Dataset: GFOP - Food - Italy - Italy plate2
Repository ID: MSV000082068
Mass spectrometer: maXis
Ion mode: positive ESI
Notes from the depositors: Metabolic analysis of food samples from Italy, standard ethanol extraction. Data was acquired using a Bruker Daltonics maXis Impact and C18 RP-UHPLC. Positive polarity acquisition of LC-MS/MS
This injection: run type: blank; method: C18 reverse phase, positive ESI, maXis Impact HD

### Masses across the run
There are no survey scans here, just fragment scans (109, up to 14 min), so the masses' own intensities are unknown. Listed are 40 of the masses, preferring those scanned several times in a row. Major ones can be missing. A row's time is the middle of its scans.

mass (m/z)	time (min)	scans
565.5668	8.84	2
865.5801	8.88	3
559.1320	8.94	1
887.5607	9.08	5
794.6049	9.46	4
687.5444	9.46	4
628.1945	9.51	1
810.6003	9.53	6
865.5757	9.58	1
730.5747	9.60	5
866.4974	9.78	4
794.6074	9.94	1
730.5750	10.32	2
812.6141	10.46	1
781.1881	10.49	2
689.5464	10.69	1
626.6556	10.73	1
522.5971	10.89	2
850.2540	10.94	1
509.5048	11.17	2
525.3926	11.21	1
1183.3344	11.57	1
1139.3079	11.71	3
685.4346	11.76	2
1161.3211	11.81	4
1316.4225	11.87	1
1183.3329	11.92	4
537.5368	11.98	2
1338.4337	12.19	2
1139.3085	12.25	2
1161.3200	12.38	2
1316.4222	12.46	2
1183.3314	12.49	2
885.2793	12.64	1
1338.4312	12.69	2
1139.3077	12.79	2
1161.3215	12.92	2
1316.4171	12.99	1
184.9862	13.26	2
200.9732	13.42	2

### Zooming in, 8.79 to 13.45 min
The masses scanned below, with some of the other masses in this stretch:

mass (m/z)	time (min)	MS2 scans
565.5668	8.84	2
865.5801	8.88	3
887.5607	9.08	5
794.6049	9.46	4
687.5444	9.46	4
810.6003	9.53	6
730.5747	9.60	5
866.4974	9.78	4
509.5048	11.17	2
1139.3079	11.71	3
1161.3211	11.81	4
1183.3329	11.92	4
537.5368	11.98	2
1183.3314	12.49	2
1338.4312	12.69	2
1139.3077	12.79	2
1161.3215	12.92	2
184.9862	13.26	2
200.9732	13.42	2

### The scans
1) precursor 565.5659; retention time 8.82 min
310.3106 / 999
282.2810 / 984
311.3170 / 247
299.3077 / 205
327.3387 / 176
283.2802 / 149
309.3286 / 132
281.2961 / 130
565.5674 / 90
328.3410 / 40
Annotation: Ion formula probably C36H73N2O2+. This spectrum alone may not be enough to confirm it.

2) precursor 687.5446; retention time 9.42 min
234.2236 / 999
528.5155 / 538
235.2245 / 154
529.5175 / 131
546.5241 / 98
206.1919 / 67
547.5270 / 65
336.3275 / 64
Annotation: Composition C38H76N2O6P+; not identified further.

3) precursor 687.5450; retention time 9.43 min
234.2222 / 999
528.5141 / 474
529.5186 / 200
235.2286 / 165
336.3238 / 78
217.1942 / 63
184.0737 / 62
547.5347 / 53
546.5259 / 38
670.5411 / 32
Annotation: Probably PE-Cer 36:2;O2, C38H75N2O6P, as [M+H]+.
Peak assignments: 528.5141: C36H66NO+; 336.3238: C22H42NO+; 234.2222: C16H28N+; 217.1942: C16H25+; 184.0737: C5H15NO4P+

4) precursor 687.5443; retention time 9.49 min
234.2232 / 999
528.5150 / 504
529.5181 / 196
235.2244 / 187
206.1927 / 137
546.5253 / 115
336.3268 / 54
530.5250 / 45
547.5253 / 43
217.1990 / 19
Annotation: Probably PE-Cer 36:2;O2, C38H75N2O6P, as [M+H]+.
Peak assignments: 546.5253: C36H68NO2+ (C2H8NO4P lost); 528.5150: C36H66NO+; 336.3268: C22H42NO+

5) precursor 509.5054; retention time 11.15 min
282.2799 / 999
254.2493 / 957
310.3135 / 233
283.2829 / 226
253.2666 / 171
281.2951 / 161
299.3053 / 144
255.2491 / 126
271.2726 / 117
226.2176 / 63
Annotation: [M+H]+ of C32H64N2O2; a weak lead is N-[2-(tetradecanoylamino)ethyl]hexadecanamide, CCCCCCCCCCCCCCCC(=O)NCCNC(=O)CCCCCCCCCCCCC or something close to it.
Peak assignments: 299.3053: C18H39N2O+; 282.2799: C18H36NO+; 281.2951: C18H37N2+; 271.2726: C16H35N2O+; 254.2493: C16H32NO+; 226.2176: C14H28NO+

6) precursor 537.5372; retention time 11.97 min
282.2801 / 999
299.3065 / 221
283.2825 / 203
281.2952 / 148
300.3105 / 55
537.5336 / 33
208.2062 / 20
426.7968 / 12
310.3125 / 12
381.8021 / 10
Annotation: [M+H]+ of C34H68N2O2; a weak lead is N-[2-(hexadecanoylamino)ethyl]hexadecanamide, CCCCCCCCCCCCCCCC(=O)NCCNC(=O)CCCCCCCCCCCCCCC or something close to it.
Peak assignments: 537.5336: precursor; 299.3065: C18H39N2O+; 282.2801: C18H36NO+; 281.2952: C18H37N2+

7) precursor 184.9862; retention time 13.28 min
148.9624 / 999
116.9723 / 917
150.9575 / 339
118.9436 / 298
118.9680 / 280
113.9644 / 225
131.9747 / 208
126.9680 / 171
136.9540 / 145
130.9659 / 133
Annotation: Likely inorganic or metal-containing ion.

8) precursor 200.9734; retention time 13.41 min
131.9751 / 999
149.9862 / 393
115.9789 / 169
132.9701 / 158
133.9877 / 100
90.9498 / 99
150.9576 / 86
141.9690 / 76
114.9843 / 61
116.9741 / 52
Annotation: Likely inorganic or metal-containing ion.

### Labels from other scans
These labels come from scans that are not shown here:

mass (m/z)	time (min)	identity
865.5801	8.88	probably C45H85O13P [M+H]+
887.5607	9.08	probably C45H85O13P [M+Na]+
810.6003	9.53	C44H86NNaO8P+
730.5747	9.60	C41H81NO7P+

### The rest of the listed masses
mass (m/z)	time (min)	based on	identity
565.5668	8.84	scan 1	tentatively C36H73N2O2+
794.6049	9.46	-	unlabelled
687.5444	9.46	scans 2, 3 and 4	likely PE-Cer 36:2;O2, C38H75N2O6P [M+H]+
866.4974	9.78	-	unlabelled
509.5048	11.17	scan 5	tentatively N-[2-(tetradecanoylamino)ethyl]hexadecanamide or an isomer, C32H64N2O2 [M+H]+, usually a lab contaminant
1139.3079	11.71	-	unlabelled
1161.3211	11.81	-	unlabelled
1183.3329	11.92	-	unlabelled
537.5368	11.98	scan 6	tentatively N-[2-(hexadecanoylamino)ethyl]hexadecanamide or an isomer, C34H68N2O2 [M+H]+, usually a lab contaminant
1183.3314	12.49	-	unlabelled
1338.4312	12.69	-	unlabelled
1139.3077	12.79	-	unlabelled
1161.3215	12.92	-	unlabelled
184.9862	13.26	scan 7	probably an inorganic or metal-containing ion
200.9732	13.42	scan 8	probably an inorganic or metal-containing ion